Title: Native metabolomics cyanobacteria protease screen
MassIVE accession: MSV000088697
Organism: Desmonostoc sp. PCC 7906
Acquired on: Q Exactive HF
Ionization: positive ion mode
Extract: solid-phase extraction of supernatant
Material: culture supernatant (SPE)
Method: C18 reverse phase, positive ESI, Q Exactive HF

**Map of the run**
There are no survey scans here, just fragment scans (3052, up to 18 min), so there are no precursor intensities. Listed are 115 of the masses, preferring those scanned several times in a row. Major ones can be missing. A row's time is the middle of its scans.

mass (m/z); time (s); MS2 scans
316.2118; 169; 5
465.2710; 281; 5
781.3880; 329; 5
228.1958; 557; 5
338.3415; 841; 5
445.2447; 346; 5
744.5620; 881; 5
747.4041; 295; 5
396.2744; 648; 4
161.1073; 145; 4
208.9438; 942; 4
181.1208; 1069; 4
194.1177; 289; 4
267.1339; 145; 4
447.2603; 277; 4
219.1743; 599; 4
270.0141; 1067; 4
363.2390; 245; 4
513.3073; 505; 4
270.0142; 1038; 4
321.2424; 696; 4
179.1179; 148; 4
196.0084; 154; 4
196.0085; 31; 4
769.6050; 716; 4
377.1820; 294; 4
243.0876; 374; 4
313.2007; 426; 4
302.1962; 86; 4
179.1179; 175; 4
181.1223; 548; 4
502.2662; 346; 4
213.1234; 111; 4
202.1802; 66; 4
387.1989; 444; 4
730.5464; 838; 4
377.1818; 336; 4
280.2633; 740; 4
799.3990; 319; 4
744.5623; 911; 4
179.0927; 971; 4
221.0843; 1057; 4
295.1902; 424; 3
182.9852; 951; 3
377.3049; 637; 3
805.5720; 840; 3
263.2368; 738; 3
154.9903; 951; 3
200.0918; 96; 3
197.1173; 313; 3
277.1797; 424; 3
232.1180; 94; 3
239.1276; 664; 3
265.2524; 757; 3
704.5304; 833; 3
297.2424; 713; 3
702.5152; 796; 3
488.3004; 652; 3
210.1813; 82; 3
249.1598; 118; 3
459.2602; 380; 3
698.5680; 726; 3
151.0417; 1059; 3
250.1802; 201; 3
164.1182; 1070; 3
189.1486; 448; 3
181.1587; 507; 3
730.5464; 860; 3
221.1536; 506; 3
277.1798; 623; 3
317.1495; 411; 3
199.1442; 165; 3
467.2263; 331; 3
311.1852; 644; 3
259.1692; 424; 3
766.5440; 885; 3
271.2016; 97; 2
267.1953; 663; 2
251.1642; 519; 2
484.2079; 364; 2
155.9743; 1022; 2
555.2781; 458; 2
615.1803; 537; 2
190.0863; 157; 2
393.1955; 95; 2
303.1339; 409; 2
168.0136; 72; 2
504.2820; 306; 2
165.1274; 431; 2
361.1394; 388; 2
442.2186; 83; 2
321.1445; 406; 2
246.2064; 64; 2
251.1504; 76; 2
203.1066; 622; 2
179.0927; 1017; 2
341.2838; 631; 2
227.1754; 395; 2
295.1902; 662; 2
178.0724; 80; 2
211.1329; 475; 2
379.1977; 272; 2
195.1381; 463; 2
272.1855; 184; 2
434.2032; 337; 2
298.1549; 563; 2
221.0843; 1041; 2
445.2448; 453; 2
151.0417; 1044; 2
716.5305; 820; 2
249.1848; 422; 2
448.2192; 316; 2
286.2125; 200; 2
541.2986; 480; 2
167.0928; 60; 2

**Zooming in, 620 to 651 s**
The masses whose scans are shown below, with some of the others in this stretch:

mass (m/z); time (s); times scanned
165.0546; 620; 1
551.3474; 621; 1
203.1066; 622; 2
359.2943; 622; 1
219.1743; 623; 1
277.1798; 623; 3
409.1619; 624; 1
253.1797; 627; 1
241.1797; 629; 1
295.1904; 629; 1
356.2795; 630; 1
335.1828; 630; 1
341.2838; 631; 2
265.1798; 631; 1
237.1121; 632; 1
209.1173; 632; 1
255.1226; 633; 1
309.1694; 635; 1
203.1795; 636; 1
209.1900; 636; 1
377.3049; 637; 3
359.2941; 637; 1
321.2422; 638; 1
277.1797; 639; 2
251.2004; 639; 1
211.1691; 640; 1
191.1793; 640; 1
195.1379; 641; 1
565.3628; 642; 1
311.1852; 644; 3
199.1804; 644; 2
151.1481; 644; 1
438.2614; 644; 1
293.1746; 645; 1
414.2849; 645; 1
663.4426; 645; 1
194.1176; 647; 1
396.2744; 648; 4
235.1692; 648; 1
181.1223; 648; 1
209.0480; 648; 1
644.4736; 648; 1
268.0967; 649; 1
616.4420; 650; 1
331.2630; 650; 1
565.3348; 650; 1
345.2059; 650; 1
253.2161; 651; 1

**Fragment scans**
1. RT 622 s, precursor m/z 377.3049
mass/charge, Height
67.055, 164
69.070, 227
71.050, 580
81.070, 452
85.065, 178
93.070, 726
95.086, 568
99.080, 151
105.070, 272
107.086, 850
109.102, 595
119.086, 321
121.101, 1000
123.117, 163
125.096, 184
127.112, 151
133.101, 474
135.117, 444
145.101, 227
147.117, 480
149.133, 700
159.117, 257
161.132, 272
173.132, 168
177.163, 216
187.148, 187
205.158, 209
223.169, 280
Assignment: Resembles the [M+H-H2O]+ spectrum of FA 20:3 (m/z 289.2526); the precursor differs by +C4H8O2. That gives C24H41O3+. The link is tentative.
Annotated peaks: 223.169 C14H23O2+; 187.148 C14H19+; 173.132 C13H17+; 161.132 C12H17+; 159.117 C12H15+; 149.133 C11H17+; 147.117 C11H15+; 145.101 C11H13+; 135.117 C10H15+; 133.101 C10H13+; 123.117 C9H15+; 121.101 C9H13+; 119.086 C9H11+; 109.102 C8H13+; 107.086 C8H11+; 105.070 C8H9+; 99.080 C6H11O+; 95.086 C7H11+; 93.070 C7H9+; 85.065 C5H9O+; 81.070 C6H9+; 69.070 C5H9+; 67.055 C5H7+

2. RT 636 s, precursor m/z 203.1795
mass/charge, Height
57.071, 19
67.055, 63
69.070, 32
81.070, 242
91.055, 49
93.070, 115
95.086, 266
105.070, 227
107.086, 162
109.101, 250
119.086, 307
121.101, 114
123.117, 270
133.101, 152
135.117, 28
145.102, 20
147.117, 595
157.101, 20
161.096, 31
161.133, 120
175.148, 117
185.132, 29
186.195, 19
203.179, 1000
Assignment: The ion is C15H23+.
Annotated peaks: 203.179 precursor; 175.148 C13H19+ (loss of C2H4); 161.133 C12H17+ (loss of C3H6); 147.117 C11H15+ (loss of C4H8); 135.117 C10H15+ (loss of C5H8); 133.101 C10H13+ (loss of C5H10); 123.117 C9H15+ (loss of C6H8); 121.101 C9H13+ (loss of C6H10); 119.086 C9H11+ (loss of C6H12); 109.101 C8H13+ (loss of C7H10); 107.086 C8H11+ (loss of C7H12); 105.070 C8H9+ (loss of C7H14); 95.086 C7H11+; 93.070 C7H9+; 91.055 C7H7+; 81.070 C6H9+; 69.070 C5H9+; 67.055 C5H7+

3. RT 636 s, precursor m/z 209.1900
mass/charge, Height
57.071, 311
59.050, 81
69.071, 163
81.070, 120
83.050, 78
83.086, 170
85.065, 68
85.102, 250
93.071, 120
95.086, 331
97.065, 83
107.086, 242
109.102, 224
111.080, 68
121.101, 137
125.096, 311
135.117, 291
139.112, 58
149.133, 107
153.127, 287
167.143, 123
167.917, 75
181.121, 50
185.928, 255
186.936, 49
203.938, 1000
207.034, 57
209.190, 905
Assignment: Likely formula C14H24O ([M+H]+, ion C14H25O+).
Annotated peaks: 209.190 precursor; 167.143 C11H19O+ (loss of C3H6); 153.127 C10H17O+ (loss of C4H8); 149.133 C11H17+ (loss of C3H8O); 139.112 C9H15O+ (loss of C5H10); 135.117 C10H15+ (loss of C4H10O); 125.096 C8H13O+ (loss of C6H12); 121.101 C9H13+ (loss of C5H12O); 111.080 C7H11O+ (loss of C7H14); 109.102 C8H13+; 107.086 C8H11+; 97.065 C6H9O+; 95.086 C7H11+; 93.071 C7H9+; 85.102 C6H13+; 85.065 C5H9O+; 83.086 C6H11+; 83.050 C5H7O+; 81.070 C6H9+; 69.071 C5H9+; 59.050 C3H7O+; 57.071 C4H9+

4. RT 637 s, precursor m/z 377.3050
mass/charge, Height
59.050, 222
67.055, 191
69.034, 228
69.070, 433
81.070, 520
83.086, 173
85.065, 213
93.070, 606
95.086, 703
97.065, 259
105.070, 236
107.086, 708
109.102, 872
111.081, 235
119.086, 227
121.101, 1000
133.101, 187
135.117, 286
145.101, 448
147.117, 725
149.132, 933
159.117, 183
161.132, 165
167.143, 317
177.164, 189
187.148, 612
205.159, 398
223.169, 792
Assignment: The ion is C24H41O3+.
Annotated peaks: 223.169 C14H23O2+; 205.159 C14H21O+; 187.148 C14H19+; 177.164 C13H21+; 167.143 C11H19O+; 161.132 C12H17+; 159.117 C12H15+; 149.132 C11H17+; 147.117 C11H15+; 145.101 C11H13+; 135.117 C10H15+; 133.101 C10H13+; 121.101 C9H13+; 119.086 C9H11+; 111.081 C7H11O+; 109.102 C8H13+; 107.086 C8H11+; 105.070 C8H9+; 97.065 C6H9O+; 95.086 C7H11+; 93.070 C7H9+; 85.065 C5H9O+; 83.086 C6H11+; 81.070 C6H9+; 69.070 C5H9+; 69.034 C4H5O+; 67.055 C5H7+; 59.050 C3H7O+

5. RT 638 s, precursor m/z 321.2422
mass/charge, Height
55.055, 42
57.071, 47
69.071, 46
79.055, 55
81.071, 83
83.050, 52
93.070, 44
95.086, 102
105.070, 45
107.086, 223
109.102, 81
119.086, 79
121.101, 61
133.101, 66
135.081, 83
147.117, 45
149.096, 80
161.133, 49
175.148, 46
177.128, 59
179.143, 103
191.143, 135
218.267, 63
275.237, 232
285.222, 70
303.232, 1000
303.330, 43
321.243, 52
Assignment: [M+H]+ of C20H32O3; a weak lead is 12,15-Epoxy-13,14-dimethyloctadeca-12,14,16-trienoic acid, CC=Cc1oc(CCCCCCCCCCC(=O)O)c(C)c1C or something close to it.
Annotated peaks: 321.243 precursor; 303.232 C20H31O2+ (loss of H2O); 285.222 C20H29O+ (loss of 2 H2O); 275.237 C19H31O+ (loss of CH2O2); 191.143 C13H19O+; 179.143 C12H19O+; 177.128 C12H17O+; 175.148 C13H19+; 161.133 C12H17+; 149.096 C10H13O+; 147.117 C11H15+; 135.081 C9H11O+; 133.101 C10H13+; 121.101 C9H13+; 119.086 C9H11+; 109.102 C8H13+; 107.086 C8H11+; 105.070 C8H9+; 95.086 C7H11+; 93.070 C7H9+; 83.050 C5H7O+; 81.071 C6H9+; 79.055 C6H7+; 69.071 C5H9+; 57.071 C4H9+; 55.055 C4H7+

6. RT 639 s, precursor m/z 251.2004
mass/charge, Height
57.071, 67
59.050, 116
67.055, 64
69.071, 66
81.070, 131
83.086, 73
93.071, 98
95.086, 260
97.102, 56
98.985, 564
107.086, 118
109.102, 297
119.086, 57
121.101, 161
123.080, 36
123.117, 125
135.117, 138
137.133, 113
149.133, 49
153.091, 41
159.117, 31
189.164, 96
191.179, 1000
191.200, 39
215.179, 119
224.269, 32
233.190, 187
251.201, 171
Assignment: [M+H]+ of C16H26O2; best candidate, uncertain: Sclareolide, CC1(C)CCCC2(C)C1CCC1(C)OC(=O)CC12. Class: Naphthofurans.
Annotated peaks: 251.201 precursor; 233.190 C16H25O+ (loss of H2O); 215.179 C16H23+ (loss of 2 H2O); 191.179 C14H23+ (loss of C2H4O2); 189.164 C14H21+ (loss of C2H6O2); 153.091 C9H13O2+ (loss of C7H14); 149.133 C11H17+; 137.133 C10H17+; 135.117 C10H15+; 123.117 C9H15+; 121.101 C9H13+; 119.086 C9H11+; 109.102 C8H13+; 107.086 C8H11+; 97.102 C7H13+; 95.086 C7H11+; 93.071 C7H9+; 83.086 C6H11+; 81.070 C6H9+; 69.071 C5H9+; 67.055 C5H7+; 59.050 C3H7O+; 57.071 C4H9+
Chance of each structure for C16H26O2 [M+H]+: Sclareolide, CC1(C)CCCC2(C)C1CCC1(C)OC(=O)CC12 (0.64); CC1CCC2C(C)(C)CCCC23OC(=O)CC13C (0.07); CC1CC2C(C)(C)CCCC2(C)C2CC(=O)OC12 (0.06); CC1CCC2C(C)(C)CCCC23CC(=O)OC13C (0.05); CC1CCCC2(C)C1CCC(C)C21CCC(=O)O1 (0.03); other (0.15)

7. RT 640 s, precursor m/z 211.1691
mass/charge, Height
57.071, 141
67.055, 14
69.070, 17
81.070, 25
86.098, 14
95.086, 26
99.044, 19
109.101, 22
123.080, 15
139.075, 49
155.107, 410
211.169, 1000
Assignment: Likely formula C13H22O2 ([M+H]+, ion C13H23O2+).
Annotated peaks: 211.169 precursor; 155.107 C9H15O2+ (loss of C4H8); 139.075 C8H11O2+ (loss of C5H12); 109.101 C8H13+; 99.044 C5H7O2+; 95.086 C7H11+; 81.070 C6H9+; 69.070 C5H9+; 57.071 C4H9+

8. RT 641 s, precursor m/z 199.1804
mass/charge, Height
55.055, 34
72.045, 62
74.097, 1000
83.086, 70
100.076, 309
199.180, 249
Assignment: Likely formula C11H22N2O ([M+H]+, ion C11H23N2O+). Class: Organic carbonic acids and derivatives.
Annotated peaks: 199.180 precursor; 100.076 C5H10NO+ (loss of C6H13N); 83.086 C6H11+; 74.097 C4H12N+; 72.045 C3H6NO+
Chance of each structure for C11H22N2O [M+H]+: 3-cyclohexyl-1,1-diethylurea, CCN(CC)C(=O)NC1CCCCC1 (0.20); other (0.80)

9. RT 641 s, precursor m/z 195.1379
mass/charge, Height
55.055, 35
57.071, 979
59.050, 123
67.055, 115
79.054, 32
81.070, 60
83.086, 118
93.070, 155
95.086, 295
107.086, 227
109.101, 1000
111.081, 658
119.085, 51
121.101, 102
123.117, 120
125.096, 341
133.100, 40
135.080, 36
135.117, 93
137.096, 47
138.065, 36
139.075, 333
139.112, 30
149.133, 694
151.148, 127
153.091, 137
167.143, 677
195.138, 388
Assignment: The ion is C12H19O2+.
Annotated peaks: 195.138 precursor; 167.143 C11H19O+ (loss of CO); 153.091 C9H13O2+ (loss of C3H6); 151.148 C11H19+ (loss of CO2); 149.133 C11H17+ (loss of CH2O2); 139.075 C8H11O2+ (loss of C4H8); 137.096 C9H13O+ (loss of C3H6O); 135.117 C10H15+ (loss of C2H4O2); 125.096 C8H13O+ (loss of C4H6O); 123.117 C9H15+ (loss of C3H4O2); 121.101 C9H13+ (loss of C3H6O2); 119.085 C9H11+ (loss of C3H8O2); 111.081 C7H11O+ (loss of C5H8O); 109.101 C8H13+ (loss of C4H6O2); 107.086 C8H11+ (loss of C4H8O2); 95.086 C7H11+; 93.070 C7H9+; 83.086 C6H11+; 81.070 C6H9+; 67.055 C5H7+; 59.050 C3H7O+; 57.071 C4H9+

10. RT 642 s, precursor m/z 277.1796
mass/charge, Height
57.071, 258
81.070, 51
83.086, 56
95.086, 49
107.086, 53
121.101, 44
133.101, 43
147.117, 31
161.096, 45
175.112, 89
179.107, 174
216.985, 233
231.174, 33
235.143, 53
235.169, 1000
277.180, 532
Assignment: The ion is C17H25O3+.
Annotated peaks: 277.180 precursor; 235.169 C15H23O2+ (loss of C2H2O); 179.107 C11H15O2+ (loss of C6H10O); 175.112 C12H15O+; 161.096 C11H13O+; 133.101 C10H13+; 121.101 C9H13+; 107.086 C8H11+; 95.086 C7H11+; 83.086 C6H11+; 81.070 C6H9+; 57.071 C4H9+

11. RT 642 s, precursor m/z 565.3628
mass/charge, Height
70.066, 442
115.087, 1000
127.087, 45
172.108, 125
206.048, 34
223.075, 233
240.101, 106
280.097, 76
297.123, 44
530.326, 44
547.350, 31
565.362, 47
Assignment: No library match. Candidate ion formulas, none certain: C26H53N4O7S+ 0.22. By mass alone: 172.108 C7H14N3O2+, 115.087 C5H11N2O+, 70.066 C4H8N+. Possible markers: 70.066 (proline immonium).

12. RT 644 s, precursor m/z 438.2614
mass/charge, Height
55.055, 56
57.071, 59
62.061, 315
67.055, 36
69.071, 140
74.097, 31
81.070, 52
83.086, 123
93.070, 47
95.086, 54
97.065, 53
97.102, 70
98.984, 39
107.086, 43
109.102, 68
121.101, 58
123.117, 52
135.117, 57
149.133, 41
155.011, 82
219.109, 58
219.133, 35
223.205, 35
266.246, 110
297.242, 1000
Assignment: [M+H]+ of LPE 15:1, C20H40NO7P (rule-based lipid annotation). The chain is known only by its carbons and double bonds.
Annotated peaks: 297.242 C18H33O3+; 155.011 C3H8O5P+; 149.133 C11H17+; 135.117 C10H15+; 123.117 C9H15+; 121.101 C9H13+; 109.102 C8H13+; 107.086 C8H11+; 97.102 C7H13+; 97.065 C6H9O+; 95.086 C7H11+; 93.070 C7H9+; 83.086 C6H11+; 81.070 C6H9+; 69.071 C5H9+; 62.061 C2H8NO+; 57.071 C4H9+; 55.055 C4H7+

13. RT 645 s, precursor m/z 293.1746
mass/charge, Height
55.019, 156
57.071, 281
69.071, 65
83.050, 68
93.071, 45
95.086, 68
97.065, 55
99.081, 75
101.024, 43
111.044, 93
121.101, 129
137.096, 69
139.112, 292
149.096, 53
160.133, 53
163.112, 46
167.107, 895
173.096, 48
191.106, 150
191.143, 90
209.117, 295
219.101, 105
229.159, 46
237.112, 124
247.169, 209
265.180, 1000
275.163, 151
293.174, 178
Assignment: The ion is C17H25O4+.
Annotated peaks: 293.174 precursor; 265.180 C16H25O3+ (loss of CO); 237.112 C13H17O4+ (loss of C4H8); 229.159 C16H21O+ (loss of CH2O2 + H2O); 209.117 C12H17O3+ (loss of C5H8O); 191.143 C13H19O+; 191.106 C12H15O2+; 173.096 C12H13O+; 167.107 C10H15O2+; 163.112 C11H15O+; 149.096 C10H13O+; 139.112 C9H15O+; 137.096 C9H13O+; 121.101 C9H13+; 111.044 C6H7O2+; 101.024 C4H5O3+; 99.081 C6H11O+; 97.065 C6H9O+; 95.086 C7H11+; 93.071 C7H9+; 83.050 C5H7O+; 69.071 C5H9+; 57.071 C4H9+; 55.019 C3H3O+

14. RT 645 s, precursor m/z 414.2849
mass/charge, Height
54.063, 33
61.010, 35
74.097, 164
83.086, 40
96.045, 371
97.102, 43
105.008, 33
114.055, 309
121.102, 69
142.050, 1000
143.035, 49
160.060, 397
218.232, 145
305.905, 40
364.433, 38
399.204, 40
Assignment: Likely formula C22H39NO6 ([M+H]+, ion C22H40NO6+).
Annotated peaks: 160.060 C6H10NO4+; 143.035 C6H7O4+; 142.050 C6H8NO3+; 121.102 C9H13+; 114.055 C5H8NO2+; 97.102 C7H13+; 96.045 C5H6NO+; 74.097 C4H12N+

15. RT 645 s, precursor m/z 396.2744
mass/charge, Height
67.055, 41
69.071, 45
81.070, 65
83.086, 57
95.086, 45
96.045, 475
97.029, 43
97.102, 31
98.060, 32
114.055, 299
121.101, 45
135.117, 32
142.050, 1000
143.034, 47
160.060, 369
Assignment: Comes out with scan 14, and together they fit one molecule, C22H39NO6, as [M+H]+ there and [M+H-H2O]+ here. So this ion is probably C22H38NO5+.
Annotated peaks: 160.060 C6H10NO4+; 143.034 C6H7O4+; 142.050 C6H8NO3+; 121.101 C9H13+; 114.055 C5H8NO2+; 97.029 C5H5O2+; 96.045 C5H6NO+; 95.086 C7H11+; 83.086 C6H11+; 81.070 C6H9+; 69.071 C5H9+; 67.055 C5H7+

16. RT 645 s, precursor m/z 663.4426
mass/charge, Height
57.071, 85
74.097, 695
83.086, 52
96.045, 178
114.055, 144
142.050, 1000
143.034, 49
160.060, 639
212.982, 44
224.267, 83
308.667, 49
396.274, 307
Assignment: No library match. No confident formula. By mass alone: 142.050 C6H8NO3+, 114.055 C5H8NO2+, 96.045 C5H6NO+, 83.086 C6H11+, 74.097 C4H12N+.

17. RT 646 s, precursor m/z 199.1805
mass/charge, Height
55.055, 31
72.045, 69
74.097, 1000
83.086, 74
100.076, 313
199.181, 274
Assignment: Likely formula C11H22N2O ([M+H]+, ion C11H23N2O+).
Annotated peaks: 199.181 precursor; 100.076 C5H10NO+ (loss of C6H13N); 83.086 C6H11+; 74.097 C4H12N+; 72.045 C3H6NO+
Chance of each structure for C11H22N2O [M+H]+: 3-cyclohexyl-1,1-diethylurea, CCN(CC)C(=O)NC1CCCCC1 (0.20); other (0.80)

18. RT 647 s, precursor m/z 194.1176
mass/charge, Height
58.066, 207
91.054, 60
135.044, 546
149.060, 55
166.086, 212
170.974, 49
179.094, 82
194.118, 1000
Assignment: [M]+ of C11H16NO2; a weak lead is (4-carboxyphenyl)methyl-trimethylazanium, C[N+](C)(C)Cc1ccc(C(=O)O)cc1 or something close to it.
Annotated peaks: 194.118 precursor; 179.094 C10H13NO2+•; 166.086 C9H12NO2+ (loss of C2H4); 149.060 C9H9O2+ (loss of C2H7N); 135.044 C8H7O2+ (loss of C3H9N); 91.054 C7H7+; 58.066 C3H8N+
Chance of each structure for C11H16NO2 [M]+: (4-carboxyphenyl)methyl-trimethylazanium, C[N+](C)(C)Cc1ccc(C(=O)O)cc1 (0.33); (3-carboxyphenyl)methyl-trimethylazanium, C[N+](C)(C)Cc1cccc(C(=O)O)c1 (0.06); other (0.61)

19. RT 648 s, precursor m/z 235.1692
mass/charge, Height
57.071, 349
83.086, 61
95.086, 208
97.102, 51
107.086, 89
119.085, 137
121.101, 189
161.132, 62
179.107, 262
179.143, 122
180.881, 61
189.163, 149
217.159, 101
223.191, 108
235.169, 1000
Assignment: The ion is C15H23O2+.
Annotated peaks: 235.169 precursor; 217.159 C15H21O+ (loss of H2O); 179.143 C12H19O+ (loss of C3H4O); 179.107 C11H15O2+ (loss of C4H8); 161.132 C12H17+ (loss of C3H6O2); 121.101 C9H13+; 119.085 C9H11+; 107.086 C8H11+; 97.102 C7H13+; 95.086 C7H11+; 83.086 C6H11+; 57.071 C4H9+

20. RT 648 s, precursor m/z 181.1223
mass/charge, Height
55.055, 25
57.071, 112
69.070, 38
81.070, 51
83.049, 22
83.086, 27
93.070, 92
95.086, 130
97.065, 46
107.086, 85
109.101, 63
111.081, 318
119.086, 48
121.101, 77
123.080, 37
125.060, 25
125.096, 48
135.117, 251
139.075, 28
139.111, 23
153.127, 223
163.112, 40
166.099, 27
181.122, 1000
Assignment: Likely formula C11H16O2 ([M+H]+, ion C11H17O2+).
Annotated peaks: 181.122 precursor; 163.112 C11H15O+ (loss of H2O); 153.127 C10H17O+ (loss of CO); 139.075 C8H11O2+ (loss of C3H6); 135.117 C10H15+ (loss of CH2O2); 125.096 C8H13O+ (loss of C3H4O); 125.060 C7H9O2+ (loss of C4H8); 123.080 C8H11O+ (loss of C3H6O); 121.101 C9H13+ (loss of C2H4O2); 119.086 C9H11+ (loss of C2H6O2); 111.081 C7H11O+ (loss of C4H6O); 109.101 C8H13+ (loss of C3H4O2); 107.086 C8H11+ (loss of C3H6O2); 97.065 C6H9O+ (loss of C5H8O); 95.086 C7H11+ (loss of C4H6O2); 93.070 C7H9+ (loss of C4H8O2); 83.086 C6H11+ (loss of C5H6O2); 83.049 C5H7O+ (loss of C6H10O); 81.070 C6H9+; 69.070 C5H9+; 57.071 C4H9+; 55.055 C4H7+

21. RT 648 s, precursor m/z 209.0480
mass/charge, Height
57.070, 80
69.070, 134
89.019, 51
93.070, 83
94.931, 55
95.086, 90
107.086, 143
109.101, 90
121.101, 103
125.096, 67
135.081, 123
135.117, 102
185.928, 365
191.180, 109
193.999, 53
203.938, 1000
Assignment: Reads as inorganic or metal-containing ion.

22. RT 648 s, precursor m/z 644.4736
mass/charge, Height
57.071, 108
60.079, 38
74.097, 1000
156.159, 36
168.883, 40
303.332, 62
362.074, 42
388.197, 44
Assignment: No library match. Candidate ion formulas, none certain: C35H66NO9+ 0.53. Under C35H66NO9+: assigned ions: 388.197 C18H30NO8+, 74.097 C4H12N+, 57.071 C4H9+.

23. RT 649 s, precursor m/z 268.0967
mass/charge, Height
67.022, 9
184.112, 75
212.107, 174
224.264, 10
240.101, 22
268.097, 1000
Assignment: The ion is C16H14NO3+. Class: Coumarins and derivatives.
Annotated peaks: 268.097 precursor; 212.107 C14H14NO+ (loss of C2O2); 184.112 C13H14N+ (loss of C3O3)

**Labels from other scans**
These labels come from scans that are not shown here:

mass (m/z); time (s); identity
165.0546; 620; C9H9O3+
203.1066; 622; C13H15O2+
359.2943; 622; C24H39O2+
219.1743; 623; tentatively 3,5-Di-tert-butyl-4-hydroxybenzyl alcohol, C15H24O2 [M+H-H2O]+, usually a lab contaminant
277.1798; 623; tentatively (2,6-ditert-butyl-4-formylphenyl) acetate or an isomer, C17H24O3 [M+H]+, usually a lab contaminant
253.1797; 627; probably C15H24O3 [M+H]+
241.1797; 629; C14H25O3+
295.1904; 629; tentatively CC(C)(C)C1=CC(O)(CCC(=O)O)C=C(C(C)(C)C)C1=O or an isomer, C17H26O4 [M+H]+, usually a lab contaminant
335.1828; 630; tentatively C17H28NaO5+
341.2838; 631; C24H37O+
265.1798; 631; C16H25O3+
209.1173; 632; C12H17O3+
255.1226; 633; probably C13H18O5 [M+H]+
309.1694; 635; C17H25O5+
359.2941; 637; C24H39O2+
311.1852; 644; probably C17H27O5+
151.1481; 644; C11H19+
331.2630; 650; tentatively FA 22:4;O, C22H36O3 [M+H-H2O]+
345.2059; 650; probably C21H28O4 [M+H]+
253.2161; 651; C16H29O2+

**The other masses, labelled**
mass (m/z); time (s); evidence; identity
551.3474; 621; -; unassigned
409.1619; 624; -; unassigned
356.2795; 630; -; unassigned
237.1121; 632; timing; probably [M+H-H2O]+ of the molecule that gives 255.1226 (C13H18O5)
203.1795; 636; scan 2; C15H23+
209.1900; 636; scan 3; probably C14H24O [M+H]+
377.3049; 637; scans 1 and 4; C24H41O3+
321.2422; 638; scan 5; tentatively 12,15-Epoxy-13,14-dimethyloctadeca-12,14,16-trienoic acid or an isomer, C20H32O3 [M+H]+
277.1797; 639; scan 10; C17H25O3+
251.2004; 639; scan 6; tentatively Sclareolide, C16H26O2 [M+H]+
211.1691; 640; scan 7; probably C13H22O2 [M+H]+
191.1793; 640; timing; probably [M+H-H2O]+ of the molecule that gives 209.1900 (C14H24O)
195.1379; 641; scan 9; C12H19O2+
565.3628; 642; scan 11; unassigned
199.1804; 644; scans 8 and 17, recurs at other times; probably C11H22N2O [M+H]+ (perhaps background, or a peak's tail)
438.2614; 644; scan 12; LPE 15:1, C20H40NO7P [M+H]+
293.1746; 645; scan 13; C17H25O4+
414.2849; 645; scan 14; probably C22H39NO6 [M+H]+
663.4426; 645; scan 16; unassigned
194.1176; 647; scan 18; tentatively (4-carboxyphenyl)methyl-trimethylazanium or an isomer, C11H16NO2 [M]+, usually a lab contaminant
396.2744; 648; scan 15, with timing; probably [M+H-H2O]+ of the molecule that gives 414.2849 (C22H39NO6)
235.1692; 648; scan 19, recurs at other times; C15H23O2+ (perhaps background, or a peak's tail)
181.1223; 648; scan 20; probably C11H16O2 [M+H]+
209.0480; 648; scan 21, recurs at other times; probably an inorganic or metal-containing ion (perhaps background, or a peak's tail)
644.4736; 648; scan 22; unassigned
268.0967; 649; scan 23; C16H14NO3+
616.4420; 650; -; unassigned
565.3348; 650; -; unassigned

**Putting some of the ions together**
- At 633 s, 2 masses probably come from one molecule, C13H18O5: 255.1226 [M+H]+ and 237.1121 [M+H-H2O]+.
- At 636 s, 2 masses probably come from one molecule, C14H24O: 209.1900 [M+H]+ and 191.1793 [M+H-H2O]+.
- At 645 s, 2 masses probably come from one molecule, C22H39NO6: 414.2849 [M+H]+ and 396.2744 [M+H-H2O]+.